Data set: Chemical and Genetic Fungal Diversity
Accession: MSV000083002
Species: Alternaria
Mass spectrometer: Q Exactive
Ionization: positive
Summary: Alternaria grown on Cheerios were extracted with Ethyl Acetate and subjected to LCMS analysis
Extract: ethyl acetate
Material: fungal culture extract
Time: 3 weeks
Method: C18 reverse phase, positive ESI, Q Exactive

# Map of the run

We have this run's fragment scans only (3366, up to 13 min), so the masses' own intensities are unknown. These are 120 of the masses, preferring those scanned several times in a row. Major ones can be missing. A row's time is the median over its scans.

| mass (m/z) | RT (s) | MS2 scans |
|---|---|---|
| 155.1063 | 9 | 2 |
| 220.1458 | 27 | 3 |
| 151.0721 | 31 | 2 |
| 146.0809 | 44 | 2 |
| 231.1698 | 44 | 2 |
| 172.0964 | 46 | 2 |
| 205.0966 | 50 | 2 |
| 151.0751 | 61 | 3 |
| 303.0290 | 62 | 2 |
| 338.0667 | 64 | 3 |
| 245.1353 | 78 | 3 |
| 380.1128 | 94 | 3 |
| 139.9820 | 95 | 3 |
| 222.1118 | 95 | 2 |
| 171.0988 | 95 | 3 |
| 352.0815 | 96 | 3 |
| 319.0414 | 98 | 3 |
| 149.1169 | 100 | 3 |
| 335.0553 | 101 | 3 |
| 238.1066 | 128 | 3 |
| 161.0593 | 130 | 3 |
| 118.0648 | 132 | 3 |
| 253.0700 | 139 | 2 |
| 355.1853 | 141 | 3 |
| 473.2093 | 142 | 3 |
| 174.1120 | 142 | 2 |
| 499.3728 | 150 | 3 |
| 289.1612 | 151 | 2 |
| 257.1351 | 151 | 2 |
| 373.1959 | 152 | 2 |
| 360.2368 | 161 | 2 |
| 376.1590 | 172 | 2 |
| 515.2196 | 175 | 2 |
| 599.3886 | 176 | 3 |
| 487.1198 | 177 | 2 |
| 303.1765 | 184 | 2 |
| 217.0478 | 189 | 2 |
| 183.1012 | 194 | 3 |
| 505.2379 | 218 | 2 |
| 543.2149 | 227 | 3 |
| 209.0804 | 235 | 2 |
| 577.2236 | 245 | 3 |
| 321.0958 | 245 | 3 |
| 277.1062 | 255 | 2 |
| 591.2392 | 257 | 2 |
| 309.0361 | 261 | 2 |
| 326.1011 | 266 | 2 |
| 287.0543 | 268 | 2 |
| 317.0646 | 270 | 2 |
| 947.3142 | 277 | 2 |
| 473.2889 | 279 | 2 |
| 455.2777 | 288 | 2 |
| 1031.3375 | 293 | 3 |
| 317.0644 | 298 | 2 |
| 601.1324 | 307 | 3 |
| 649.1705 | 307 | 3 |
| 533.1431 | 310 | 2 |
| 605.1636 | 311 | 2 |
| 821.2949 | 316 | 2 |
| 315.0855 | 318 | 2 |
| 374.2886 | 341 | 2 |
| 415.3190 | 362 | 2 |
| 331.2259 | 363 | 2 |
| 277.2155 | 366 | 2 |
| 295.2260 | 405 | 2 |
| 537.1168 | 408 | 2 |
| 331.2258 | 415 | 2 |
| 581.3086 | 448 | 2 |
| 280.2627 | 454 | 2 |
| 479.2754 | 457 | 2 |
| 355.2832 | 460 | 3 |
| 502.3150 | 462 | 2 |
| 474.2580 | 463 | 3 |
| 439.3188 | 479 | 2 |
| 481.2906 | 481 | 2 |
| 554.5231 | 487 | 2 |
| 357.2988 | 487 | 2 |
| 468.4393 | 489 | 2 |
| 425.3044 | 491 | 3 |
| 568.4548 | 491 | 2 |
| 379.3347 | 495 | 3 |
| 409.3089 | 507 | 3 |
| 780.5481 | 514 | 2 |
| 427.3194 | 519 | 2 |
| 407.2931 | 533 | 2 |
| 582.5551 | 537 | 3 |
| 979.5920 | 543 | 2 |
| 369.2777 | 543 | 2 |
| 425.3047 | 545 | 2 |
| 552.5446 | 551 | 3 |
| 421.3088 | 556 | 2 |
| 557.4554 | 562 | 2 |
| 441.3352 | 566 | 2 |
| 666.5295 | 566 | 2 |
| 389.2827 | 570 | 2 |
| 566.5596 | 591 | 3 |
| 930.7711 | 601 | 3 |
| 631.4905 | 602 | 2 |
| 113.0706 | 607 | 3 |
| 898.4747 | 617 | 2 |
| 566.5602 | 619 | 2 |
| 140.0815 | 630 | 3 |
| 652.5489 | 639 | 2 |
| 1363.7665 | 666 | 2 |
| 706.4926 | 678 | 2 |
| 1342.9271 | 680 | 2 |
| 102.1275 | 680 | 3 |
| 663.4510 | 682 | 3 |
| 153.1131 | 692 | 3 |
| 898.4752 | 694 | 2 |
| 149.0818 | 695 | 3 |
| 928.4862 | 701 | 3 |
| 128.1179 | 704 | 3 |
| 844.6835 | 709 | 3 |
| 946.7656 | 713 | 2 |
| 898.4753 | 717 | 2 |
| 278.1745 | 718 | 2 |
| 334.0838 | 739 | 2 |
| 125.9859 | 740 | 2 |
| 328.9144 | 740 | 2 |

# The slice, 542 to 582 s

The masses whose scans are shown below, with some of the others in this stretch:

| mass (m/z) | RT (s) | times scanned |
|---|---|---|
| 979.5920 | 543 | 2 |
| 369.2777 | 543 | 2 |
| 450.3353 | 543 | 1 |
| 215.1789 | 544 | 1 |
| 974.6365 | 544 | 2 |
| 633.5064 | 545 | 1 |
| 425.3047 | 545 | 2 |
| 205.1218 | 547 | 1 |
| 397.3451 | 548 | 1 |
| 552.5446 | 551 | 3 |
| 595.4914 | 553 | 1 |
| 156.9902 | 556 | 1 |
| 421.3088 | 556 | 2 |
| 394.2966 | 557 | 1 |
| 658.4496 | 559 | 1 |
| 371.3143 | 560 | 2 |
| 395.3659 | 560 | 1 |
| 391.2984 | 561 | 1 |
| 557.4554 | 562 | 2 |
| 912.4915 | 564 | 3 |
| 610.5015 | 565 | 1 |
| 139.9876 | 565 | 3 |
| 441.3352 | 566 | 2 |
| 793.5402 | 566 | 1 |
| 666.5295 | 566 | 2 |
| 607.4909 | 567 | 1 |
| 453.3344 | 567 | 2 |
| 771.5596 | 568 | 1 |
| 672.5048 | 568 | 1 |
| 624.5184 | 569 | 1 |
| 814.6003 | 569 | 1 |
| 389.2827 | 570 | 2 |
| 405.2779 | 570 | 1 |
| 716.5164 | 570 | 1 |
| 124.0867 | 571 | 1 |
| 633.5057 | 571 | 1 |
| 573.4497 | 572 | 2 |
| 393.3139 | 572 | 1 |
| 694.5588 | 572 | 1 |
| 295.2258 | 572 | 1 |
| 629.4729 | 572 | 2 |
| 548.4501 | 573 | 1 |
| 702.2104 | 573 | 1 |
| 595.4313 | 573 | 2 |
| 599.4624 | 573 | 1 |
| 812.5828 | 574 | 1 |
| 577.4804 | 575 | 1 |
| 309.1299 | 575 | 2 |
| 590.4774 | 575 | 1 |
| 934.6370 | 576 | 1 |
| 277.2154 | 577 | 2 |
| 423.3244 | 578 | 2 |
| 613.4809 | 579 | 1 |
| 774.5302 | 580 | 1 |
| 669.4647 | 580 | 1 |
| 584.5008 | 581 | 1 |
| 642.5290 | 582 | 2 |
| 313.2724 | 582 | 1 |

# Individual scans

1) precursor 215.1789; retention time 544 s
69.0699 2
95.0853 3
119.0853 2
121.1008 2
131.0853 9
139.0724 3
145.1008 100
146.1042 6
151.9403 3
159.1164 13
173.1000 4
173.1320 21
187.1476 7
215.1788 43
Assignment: The ion is C16H23+. (p = 1.00).
Annotated peaks: 215.1788: C16H23+ (precursor); 187.1476: C14H19+ (C2H4 lost); 173.1320: C13H17+ (C3H6 lost); 159.1164: C12H15+ (C4H8 lost); 145.1008: C11H13+ (C5H10 lost); 131.0853: C10H11+ (C6H12 lost)

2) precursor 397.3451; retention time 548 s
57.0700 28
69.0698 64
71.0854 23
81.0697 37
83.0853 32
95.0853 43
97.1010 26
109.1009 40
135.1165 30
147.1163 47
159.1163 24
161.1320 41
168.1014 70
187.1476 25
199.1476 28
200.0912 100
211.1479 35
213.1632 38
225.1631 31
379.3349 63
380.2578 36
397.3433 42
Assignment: The ion is C28H45O+. (p = 1.00). Likely class: Steroids and steroid derivatives.
Annotated peaks: 397.3433: C28H45O+ (precursor); 379.3349: C28H43+ (H2O lost); 225.1631: C17H21+; 213.1632: C16H21+; 211.1479: C16H19+; 199.1476: C15H19+; 187.1476: C14H19+; 161.1320: C12H17+; 159.1163: C12H15+; 147.1163: C11H15+; 135.1165: C10H15+; 109.1009: C8H13+; 97.1010: C7H13+; 95.0853: C7H11+; 83.0853: C6H11+; 81.0697: C6H9+; 71.0854: C5H11+; 69.0698: C5H9+; 57.0700: C4H9+

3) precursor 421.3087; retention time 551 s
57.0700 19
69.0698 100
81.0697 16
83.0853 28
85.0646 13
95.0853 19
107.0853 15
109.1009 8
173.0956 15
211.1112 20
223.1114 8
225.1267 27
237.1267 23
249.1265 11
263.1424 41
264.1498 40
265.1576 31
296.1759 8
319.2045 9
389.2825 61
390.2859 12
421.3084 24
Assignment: Tentative composition C29H41O2+. (p = 0.56).
Annotated peaks: 421.3084: C29H41O2+ (precursor); 389.2825: C28H37O+ (CH4O lost); 319.2045: C23H27O+; 265.1576: C19H21O+; 264.1498: C19H20O+•; 263.1424: C19H19O+; 249.1265: C18H17O+; 237.1267: C17H17O+; 225.1267: C16H17O+; 223.1114: C16H15O+; 211.1112: C15H15O+; 173.0956: C12H13O+; 109.1009: C8H13+; 107.0853: C8H11+; 95.0853: C7H11+; 85.0646: C5H9O+; 83.0853: C6H11+; 81.0697: C6H9+; 69.0698: C5H9+; 57.0700: C4H9+

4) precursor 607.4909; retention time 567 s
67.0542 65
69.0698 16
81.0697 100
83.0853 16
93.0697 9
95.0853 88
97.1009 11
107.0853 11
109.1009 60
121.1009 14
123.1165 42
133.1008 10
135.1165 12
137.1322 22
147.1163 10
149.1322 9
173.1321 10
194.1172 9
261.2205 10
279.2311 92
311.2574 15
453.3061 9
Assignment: Tentative composition C37H67O6+. (p = 0.54).
Annotated peaks: 311.2574: C19H35O3+; 279.2311: C18H31O2+; 261.2205: C18H29O+; 173.1321: C13H17+; 149.1322: C11H17+; 147.1163: C11H15+; 137.1322: C10H17+; 135.1165: C10H15+; 133.1008: C10H13+; 123.1165: C9H15+; 121.1009: C9H13+; 109.1009: C8H13+; 107.0853: C8H11+; 97.1009: C7H13+; 95.0853: C7H11+; 93.0697: C7H9+; 83.0853: C6H11+; 81.0697: C6H9+; 69.0698: C5H9+; 67.0542: C5H7+

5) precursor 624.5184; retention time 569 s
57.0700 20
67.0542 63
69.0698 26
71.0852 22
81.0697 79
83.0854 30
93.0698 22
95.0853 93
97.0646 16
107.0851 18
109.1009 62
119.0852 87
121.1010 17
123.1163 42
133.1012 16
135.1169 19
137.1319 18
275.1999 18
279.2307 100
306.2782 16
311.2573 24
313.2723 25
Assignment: Tentative formulas, best first: C37H70NO6+ 0.88. Under C37H70NO6+: assigned product ions: 313.2723 C19H37O3+, 311.2573 C19H35O3+, 306.2782 C20H36NO+, 279.2307 C18H31O2+, 275.1999 C18H27O2+, 137.1319 C10H17+, 135.1169 C10H15+, 133.1012 C10H13+, 123.1163 C9H15+, 121.1010 C9H13+, 119.0852 C9H11+, 109.1009 C8H13+, 107.0851 C8H11+, 97.0646 C6H9O+, 95.0853 C7H11+, 93.0698 C7H9+, 83.0854 C6H11+, 81.0697 C6H9+, 71.0852 C5H11+, 69.0698 C5H9+, 67.0542 C5H7+, 57.0700 C4H9+.

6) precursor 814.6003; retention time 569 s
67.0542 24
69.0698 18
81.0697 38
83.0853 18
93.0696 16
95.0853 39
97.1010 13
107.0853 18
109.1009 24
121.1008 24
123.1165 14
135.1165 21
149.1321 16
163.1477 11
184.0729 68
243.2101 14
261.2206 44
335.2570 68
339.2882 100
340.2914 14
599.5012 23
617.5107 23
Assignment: Small ions: 163.1477 C12H19+, 149.1321 C11H17+, 135.1165 C10H15+, 123.1165 C9H15+, 121.1008 C9H13+, 109.1009 C8H13+, 107.0853 C8H11+, 97.1010 C7H13+, 95.0853 C7H11+, 93.0696 C7H9+, 83.0853 C6H11+, 81.0697 C6H9+, 69.0698 C5H9+, 67.0542 C5H7+.

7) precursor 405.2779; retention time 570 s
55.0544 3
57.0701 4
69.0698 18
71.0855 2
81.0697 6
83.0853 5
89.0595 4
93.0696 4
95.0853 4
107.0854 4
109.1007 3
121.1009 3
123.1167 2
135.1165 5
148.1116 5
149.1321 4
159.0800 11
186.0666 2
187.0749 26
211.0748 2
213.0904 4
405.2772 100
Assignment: Tentative composition C28H37O2+. (p = 0.63).
Annotated peaks: 405.2772: C28H37O2+ (precursor); 213.0904: C14H13O2+; 211.0748: C14H11O2+; 187.0749: C12H11O2+; 159.0800: C11H11O+; 149.1321: C11H17+; 135.1165: C10H15+; 123.1167: C9H15+; 121.1009: C9H13+; 109.1007: C8H13+; 107.0854: C8H11+; 95.0853: C7H11+; 93.0696: C7H9+; 83.0853: C6H11+; 81.0697: C6H9+; 71.0855: C5H11+; 69.0698: C5H9+; 57.0701: C4H9+; 55.0544: C4H7+

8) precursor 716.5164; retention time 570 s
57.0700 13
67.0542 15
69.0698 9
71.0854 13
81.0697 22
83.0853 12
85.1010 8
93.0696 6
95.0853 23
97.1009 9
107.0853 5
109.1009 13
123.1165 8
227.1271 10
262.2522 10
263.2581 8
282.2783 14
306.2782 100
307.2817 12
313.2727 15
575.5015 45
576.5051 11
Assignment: Small ions: 123.1165 C9H15+, 109.1009 C8H13+, 107.0853 C8H11+, 97.1009 C7H13+, 95.0853 C7H11+, 93.0696 C7H9+, 85.1010 C6H13+, 83.0853 C6H11+, 81.0697 C6H9+, 71.0854 C5H11+, 69.0698 C5H9+, 67.0542 C5H7+, 57.0700 C4H9+.

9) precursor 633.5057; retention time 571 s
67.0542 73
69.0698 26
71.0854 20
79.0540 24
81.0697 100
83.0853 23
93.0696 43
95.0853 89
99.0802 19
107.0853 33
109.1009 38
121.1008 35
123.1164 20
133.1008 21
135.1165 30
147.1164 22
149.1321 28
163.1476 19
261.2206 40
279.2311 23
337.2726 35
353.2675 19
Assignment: Tentative composition C39H69O6+.
Annotated peaks: 353.2675: C21H37O4+; 337.2726: C21H37O3+; 279.2311: C18H31O2+; 261.2206: C18H29O+; 163.1476: C12H19+; 149.1321: C11H17+; 147.1164: C11H15+; 135.1165: C10H15+; 133.1008: C10H13+; 123.1164: C9H15+; 121.1008: C9H13+; 109.1009: C8H13+; 107.0853: C8H11+; 99.0802: C6H11O+; 95.0853: C7H11+; 93.0696: C7H9+; 83.0853: C6H11+; 81.0697: C6H9+; 79.0540: C6H7+; 71.0854: C5H11+; 69.0698: C5H9+; 67.0542: C5H7+

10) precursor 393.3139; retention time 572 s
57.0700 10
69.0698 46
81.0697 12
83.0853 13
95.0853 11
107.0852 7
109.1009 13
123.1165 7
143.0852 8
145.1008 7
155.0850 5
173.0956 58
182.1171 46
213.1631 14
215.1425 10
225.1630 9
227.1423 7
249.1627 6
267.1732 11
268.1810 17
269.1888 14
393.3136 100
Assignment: The ion is C28H41O+. A better scan would help confirm this. (p = 0.94).
Annotated peaks: 393.3136: C28H41O+ (precursor); 269.1888: C19H25O+; 268.1810: C19H24O+•; 267.1732: C19H23O+; 249.1627: C19H21+; 227.1423: C16H19O+; 225.1630: C17H21+; 215.1425: C15H19O+; 213.1631: C16H21+; 173.0956: C12H13O+; 155.0850: C12H11+; 145.1008: C11H13+; 143.0852: C11H11+; 123.1165: C9H15+; 109.1009: C8H13+; 107.0852: C8H11+; 95.0853: C7H11+; 83.0853: C6H11+; 81.0697: C6H9+; 69.0698: C5H9+; 57.0700: C4H9+

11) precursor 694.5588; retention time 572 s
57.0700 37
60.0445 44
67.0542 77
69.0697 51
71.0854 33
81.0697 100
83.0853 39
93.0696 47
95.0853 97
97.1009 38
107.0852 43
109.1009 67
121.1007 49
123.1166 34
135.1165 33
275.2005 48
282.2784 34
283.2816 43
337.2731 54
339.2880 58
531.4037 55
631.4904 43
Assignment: Tentative formulas, best first: C41H76NO7+ 0.82. If right, neutral C41H75NO7, [M+H]+. Under C41H76NO7+: assigned product ions: 631.4904 C39H67O6+, 339.2880 C21H39O3+, 337.2731 C21H37O3+, 282.2784 C18H36NO+, 275.2005 C18H27O2+, 135.1165 C10H15+, 123.1166 C9H15+, 121.1007 C9H13+, 109.1009 C8H13+, 107.0852 C8H11+, 97.1009 C7H13+, 95.0853 C7H11+, 93.0696 C7H9+, 83.0853 C6H11+, 81.0697 C6H9+, 71.0854 C5H11+, 69.0697 C5H9+, 67.0542 C5H7+, 60.0445 C2H6NO+, 57.0700 C4H9+.

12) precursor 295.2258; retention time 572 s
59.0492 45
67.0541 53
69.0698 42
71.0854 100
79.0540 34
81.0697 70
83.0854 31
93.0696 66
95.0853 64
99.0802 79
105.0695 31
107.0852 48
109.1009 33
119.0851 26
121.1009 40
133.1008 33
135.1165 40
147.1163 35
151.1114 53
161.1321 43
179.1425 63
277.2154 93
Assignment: A weak lead: FA 18:3;O, C18H30O3, [M+H]+. (p = 0.54).
Annotated peaks: 277.2154: C18H29O2+ (H2O lost); 179.1425: C12H19O+; 161.1321: C12H17+; 151.1114: C10H15O+; 147.1163: C11H15+; 135.1165: C10H15+; 133.1008: C10H13+; 121.1009: C9H13+; 119.0851: C9H11+; 109.1009: C8H13+; 107.0852: C8H11+; 105.0695: C8H9+; 99.0802: C6H11O+; 95.0853: C7H11+; 93.0696: C7H9+; 83.0854: C6H11+; 81.0697: C6H9+; 79.0540: C6H7+; 71.0854: C5H11+; 69.0698: C5H9+; 67.0541: C5H7+; 59.0492: C3H7O+

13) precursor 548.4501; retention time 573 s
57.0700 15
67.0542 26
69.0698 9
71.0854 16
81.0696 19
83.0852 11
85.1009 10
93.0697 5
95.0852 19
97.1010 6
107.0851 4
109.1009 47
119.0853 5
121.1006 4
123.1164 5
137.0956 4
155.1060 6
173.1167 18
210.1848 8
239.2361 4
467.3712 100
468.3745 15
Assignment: Ion C30H62NO7+, likely [M+NH4]+ of C30H58O7; structure open. (p = 0.94).
Annotated peaks: 467.3712: C28H51O5+; 210.1848: C13H24NO+; 173.1167: C9H17O3+; 155.1060: C9H15O2+; 123.1164: C9H15+; 119.0853: C9H11+; 109.1009: C8H13+; 107.0851: C8H11+; 97.1010: C7H13+; 95.0852: C7H11+; 93.0697: C7H9+; 85.1009: C6H13+; 83.0852: C6H11+; 81.0696: C6H9+; 71.0854: C5H11+; 69.0698: C5H9+; 67.0542: C5H7+; 57.0700: C4H9+

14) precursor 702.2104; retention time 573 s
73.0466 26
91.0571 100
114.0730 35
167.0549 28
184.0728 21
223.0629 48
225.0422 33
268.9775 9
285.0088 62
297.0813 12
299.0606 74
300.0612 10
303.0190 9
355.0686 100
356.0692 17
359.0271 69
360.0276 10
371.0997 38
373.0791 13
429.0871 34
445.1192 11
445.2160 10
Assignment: Reads as siloxane background ion. (p = 0.95)

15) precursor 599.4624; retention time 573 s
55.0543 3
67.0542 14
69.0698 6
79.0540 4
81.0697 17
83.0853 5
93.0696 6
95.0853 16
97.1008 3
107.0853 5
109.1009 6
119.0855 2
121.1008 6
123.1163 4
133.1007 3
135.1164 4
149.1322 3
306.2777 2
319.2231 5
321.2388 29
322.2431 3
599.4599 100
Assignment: Tentative composition C36H64NaO5+.
Annotated peaks: 599.4599: C36H64NaO5+ (precursor); 321.2388: C18H34NaO3+; 319.2231: C18H32NaO3+; 149.1322: C11H17+; 135.1164: C10H15+; 133.1007: C10H13+; 123.1163: C9H15+; 121.1008: C9H13+; 119.0855: C9H11+; 109.1009: C8H13+; 107.0853: C8H11+; 97.1008: C7H13+; 95.0853: C7H11+; 93.0696: C7H9+; 83.0853: C6H11+; 81.0697: C6H9+; 79.0540: C6H7+; 69.0698: C5H9+; 67.0542: C5H7+; 55.0543: C4H7+

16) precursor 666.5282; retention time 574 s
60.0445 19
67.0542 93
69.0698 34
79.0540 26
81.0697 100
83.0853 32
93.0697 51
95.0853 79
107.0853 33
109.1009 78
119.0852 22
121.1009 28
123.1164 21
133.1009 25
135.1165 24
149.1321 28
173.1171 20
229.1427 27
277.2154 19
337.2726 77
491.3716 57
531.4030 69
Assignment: Tentative formulas, best first: C39H72NO7+ 0.90. Under C39H72NO7+: fragment formulas: 491.3716 C30H51O5+, 337.2726 C21H37O3+, 277.2154 C18H29O2+, 229.1427 C12H21O4+, 173.1171 C9H17O3+, 149.1321 C11H17+, 135.1165 C10H15+, 133.1009 C10H13+, 123.1164 C9H15+, 121.1009 C9H13+, 119.0852 C9H11+, 109.1009 C8H13+, 107.0853 C8H11+, 95.0853 C7H11+, 93.0697 C7H9+, 83.0853 C6H11+, 81.0697 C6H9+, 79.0540 C6H7+, 69.0698 C5H9+, 67.0542 C5H7+, 60.0445 C2H6NO+.

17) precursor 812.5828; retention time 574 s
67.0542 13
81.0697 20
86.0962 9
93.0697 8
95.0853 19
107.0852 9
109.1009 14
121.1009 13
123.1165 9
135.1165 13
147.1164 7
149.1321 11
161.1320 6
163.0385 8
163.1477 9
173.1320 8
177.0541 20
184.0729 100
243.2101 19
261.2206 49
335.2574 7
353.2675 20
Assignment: Small ions: 173.1320 C13H17+, 163.1477 C12H19+, 161.1320 C12H17+, 149.1321 C11H17+, 147.1164 C11H15+, 135.1165 C10H15+, 123.1165 C9H15+, 121.1009 C9H13+, 109.1009 C8H13+, 107.0852 C8H11+, 95.0853 C7H11+, 93.0697 C7H9+, 86.0962 C5H12N+, 81.0697 C6H9+, 67.0542 C5H7+.

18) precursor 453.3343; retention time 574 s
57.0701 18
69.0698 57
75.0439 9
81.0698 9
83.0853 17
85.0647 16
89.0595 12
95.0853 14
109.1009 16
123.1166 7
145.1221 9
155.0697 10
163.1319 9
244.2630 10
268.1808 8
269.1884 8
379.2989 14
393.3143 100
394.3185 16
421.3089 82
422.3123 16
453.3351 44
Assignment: Ion C30H45O3+, likely [M+H]+ of C30H44O3; structure open. (p = 0.84).
Annotated peaks: 453.3351: C30H45O3+ (precursor); 421.3089: C29H41O2+ (CH4O lost); 393.3143: C28H41O+ (C2H4O2 lost); 379.2989: C27H39O+ (C3H6O2 lost); 269.1884: C19H25O+; 163.1319: C8H19O3+; 155.0697: C8H11O3+; 145.1221: C8H17O2+; 123.1166: C9H15+; 109.1009: C8H13+; 95.0853: C7H11+; 85.0647: C5H9O+; 83.0853: C6H11+; 81.0698: C6H9+; 75.0439: C3H7O2+; 69.0698: C5H9+; 57.0701: C4H9+
Chance of each structure for C30H44O3 [M+H]+: CC(=O)OC1CCC2(C)C(=CC(=O)C3=C2CCC2(C)C3CCC2C(C)C=CC(C)C(C)C)C1, p=0.12; CC(=O)OC1C=C2C(=CCC3(C)C2CCC3C(C)C=CC(C)C(C)C)C2(C)CCC(=O)CC12, p=0.03; other, p=0.85

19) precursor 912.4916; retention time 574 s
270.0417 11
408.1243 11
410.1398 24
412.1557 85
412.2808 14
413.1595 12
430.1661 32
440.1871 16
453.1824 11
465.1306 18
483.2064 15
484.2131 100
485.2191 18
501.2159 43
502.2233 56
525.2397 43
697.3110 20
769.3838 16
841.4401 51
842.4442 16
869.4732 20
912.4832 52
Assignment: Unknown.

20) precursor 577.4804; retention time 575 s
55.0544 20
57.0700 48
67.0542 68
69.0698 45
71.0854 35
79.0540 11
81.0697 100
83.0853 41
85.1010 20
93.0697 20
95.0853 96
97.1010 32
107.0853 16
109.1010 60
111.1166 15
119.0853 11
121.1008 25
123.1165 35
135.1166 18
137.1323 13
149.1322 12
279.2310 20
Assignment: Tentative composition C36H65O5+. (p = 0.90). Likely class: Glycerolipids. A better scan would help confirm this.
Annotated peaks: 279.2310: C18H31O2+; 149.1322: C11H17+; 137.1323: C10H17+; 135.1166: C10H15+; 123.1165: C9H15+; 121.1008: C9H13+; 119.0853: C9H11+; 111.1166: C8H15+; 109.1010: C8H13+; 107.0853: C8H11+; 97.1010: C7H13+; 95.0853: C7H11+; 93.0697: C7H9+; 85.1010: C6H13+; 83.0853: C6H11+; 81.0697: C6H9+; 79.0540: C6H7+; 71.0854: C5H11+; 69.0698: C5H9+; 67.0542: C5H7+; 57.0700: C4H9+; 55.0544: C4H7+

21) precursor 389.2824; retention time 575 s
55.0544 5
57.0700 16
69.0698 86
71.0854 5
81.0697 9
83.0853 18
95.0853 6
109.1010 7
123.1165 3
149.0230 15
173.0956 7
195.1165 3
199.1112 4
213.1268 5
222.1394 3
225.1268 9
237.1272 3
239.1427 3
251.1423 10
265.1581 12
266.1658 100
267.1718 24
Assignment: Tentative composition C28H37O+. This ion alone may not settle the call. (p = 0.67).
Annotated peaks: 266.1658: C19H22O+•; 265.1581: C19H21O+; 251.1423: C18H19O+; 225.1268: C16H17O+; 213.1268: C15H17O+; 173.0956: C12H13O+; 109.1010: C8H13+; 95.0853: C7H11+; 83.0853: C6H11+; 81.0697: C6H9+; 71.0854: C5H11+; 69.0698: C5H9+; 57.0700: C4H9+; 55.0544: C4H7+

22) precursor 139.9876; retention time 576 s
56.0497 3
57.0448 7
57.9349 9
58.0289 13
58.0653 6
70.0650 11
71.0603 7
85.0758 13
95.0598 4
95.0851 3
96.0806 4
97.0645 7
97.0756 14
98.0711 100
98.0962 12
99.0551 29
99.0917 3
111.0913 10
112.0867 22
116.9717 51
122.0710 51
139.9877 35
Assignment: Unknown.

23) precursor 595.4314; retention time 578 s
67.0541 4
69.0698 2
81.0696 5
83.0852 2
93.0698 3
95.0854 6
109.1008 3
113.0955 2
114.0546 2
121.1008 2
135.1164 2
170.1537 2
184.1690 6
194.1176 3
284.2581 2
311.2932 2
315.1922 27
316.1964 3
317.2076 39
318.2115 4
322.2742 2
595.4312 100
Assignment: Tentative composition C36H60NaO5+. (p = 0.64).
Annotated peaks: 595.4312: C36H60NaO5+ (precursor); 317.2076: C18H30NaO3+; 315.1922: C18H28NaO3+; 311.2932: C20H39O2+; 135.1164: C10H15+; 121.1008: C9H13+; 113.0955: C7H13O+; 109.1008: C8H13+; 95.0854: C7H11+; 93.0698: C7H9+; 83.0852: C6H11+; 81.0696: C6H9+; 69.0698: C5H9+; 67.0541: C5H7+

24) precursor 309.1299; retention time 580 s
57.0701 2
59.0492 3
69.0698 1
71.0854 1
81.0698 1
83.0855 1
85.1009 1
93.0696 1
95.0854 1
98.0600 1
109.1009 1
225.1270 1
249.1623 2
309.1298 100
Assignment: Ion C14H22NaO6+, likely [M+Na]+ of C14H22O6; structure open. A better scan would help confirm this. (p = 0.70).
Annotated peaks: 309.1298: C14H22NaO6+ (precursor); 109.1009: C8H13+; 95.0854: C7H11+; 93.0696: C7H9+; 85.1009: C6H13+; 83.0855: C6H11+; 81.0698: C6H9+; 71.0854: C5H11+; 69.0698: C5H9+; 59.0492: C3H7O+; 57.0701: C4H9+

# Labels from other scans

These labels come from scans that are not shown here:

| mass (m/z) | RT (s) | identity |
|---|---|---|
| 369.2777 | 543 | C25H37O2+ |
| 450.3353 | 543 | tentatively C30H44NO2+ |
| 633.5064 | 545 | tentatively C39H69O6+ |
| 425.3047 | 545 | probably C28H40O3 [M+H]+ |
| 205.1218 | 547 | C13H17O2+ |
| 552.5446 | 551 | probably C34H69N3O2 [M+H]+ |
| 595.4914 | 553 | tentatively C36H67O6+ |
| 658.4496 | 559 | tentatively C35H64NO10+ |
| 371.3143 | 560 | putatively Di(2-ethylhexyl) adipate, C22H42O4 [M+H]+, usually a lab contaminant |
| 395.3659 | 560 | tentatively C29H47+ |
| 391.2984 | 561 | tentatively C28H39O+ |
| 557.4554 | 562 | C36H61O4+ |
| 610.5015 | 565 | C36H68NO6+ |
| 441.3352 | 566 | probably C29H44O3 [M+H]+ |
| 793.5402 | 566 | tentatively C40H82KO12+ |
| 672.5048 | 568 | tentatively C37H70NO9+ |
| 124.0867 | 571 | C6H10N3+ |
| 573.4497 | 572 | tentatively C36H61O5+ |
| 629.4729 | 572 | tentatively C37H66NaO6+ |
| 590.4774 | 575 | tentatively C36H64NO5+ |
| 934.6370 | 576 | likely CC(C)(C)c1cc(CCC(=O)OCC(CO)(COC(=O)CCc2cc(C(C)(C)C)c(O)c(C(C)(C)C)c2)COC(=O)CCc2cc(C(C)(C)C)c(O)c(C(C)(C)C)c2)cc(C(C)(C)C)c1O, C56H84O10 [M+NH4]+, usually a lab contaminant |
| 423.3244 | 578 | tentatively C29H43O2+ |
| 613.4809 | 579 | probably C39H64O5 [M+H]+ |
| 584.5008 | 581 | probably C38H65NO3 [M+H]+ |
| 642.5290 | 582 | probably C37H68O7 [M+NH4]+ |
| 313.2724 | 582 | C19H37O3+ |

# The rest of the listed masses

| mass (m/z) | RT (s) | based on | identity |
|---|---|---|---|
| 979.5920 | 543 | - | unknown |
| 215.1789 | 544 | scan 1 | C16H23+ |
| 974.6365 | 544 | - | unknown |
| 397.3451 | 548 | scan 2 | C28H45O+ |
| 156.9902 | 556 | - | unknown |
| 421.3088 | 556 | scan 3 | tentatively C29H41O2+ |
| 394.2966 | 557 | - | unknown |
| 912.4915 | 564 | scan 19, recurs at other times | unknown (perhaps background, or a peak's tail) |
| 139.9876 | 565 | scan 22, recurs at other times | unknown (perhaps background, or a peak's tail) |
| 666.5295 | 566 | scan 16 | unknown |
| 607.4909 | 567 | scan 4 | tentatively C37H67O6+ |
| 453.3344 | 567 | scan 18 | probably C30H44O3 [M+H]+ |
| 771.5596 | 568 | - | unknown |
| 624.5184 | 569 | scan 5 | unknown |
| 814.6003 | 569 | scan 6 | unknown |
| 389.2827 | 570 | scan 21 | tentatively C28H37O+ |
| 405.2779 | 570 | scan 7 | tentatively C28H37O2+ |
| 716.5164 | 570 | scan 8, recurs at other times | unknown (perhaps background, or a peak's tail) |
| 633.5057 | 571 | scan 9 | tentatively C39H69O6+ |
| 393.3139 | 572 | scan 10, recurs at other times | probably C28H41O+ (perhaps background, or a peak's tail) |
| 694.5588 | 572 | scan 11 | unknown |
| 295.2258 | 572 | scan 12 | tentatively FA 18:3;O, C18H30O3 [M+H]+ |
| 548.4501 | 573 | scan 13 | probably C30H58O7 [M+NH4]+ |
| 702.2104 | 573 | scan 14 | probably a siloxane background ion |
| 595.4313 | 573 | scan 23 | tentatively C36H60NaO5+ |
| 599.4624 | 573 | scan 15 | tentatively C36H64NaO5+ |
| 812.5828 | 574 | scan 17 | unknown |
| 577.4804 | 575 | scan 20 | tentatively C36H65O5+ |
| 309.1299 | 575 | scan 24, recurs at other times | probably C14H22O6 [M+Na]+ (perhaps background, or a peak's tail) |
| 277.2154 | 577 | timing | probably [M+H-H2O]+ of the molecule that gives 295.2258 (tentatively FA 18:3;O) |
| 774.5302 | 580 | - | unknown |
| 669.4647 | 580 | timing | probably [M+2Na-H]+ of the molecule that gives 642.5290 (C37H68O7) |

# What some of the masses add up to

- At 572 s, 2 masses probably come from one molecule, tentatively FA 18:3;O (C18H30O3): 295.2258 [M+H]+ and 277.2154 [M+H-H2O]+.
- At 582 s, 2 masses probably come from one molecule, C37H68O7: 642.5290 [M+NH4]+ and 669.4647 [M+2Na-H]+.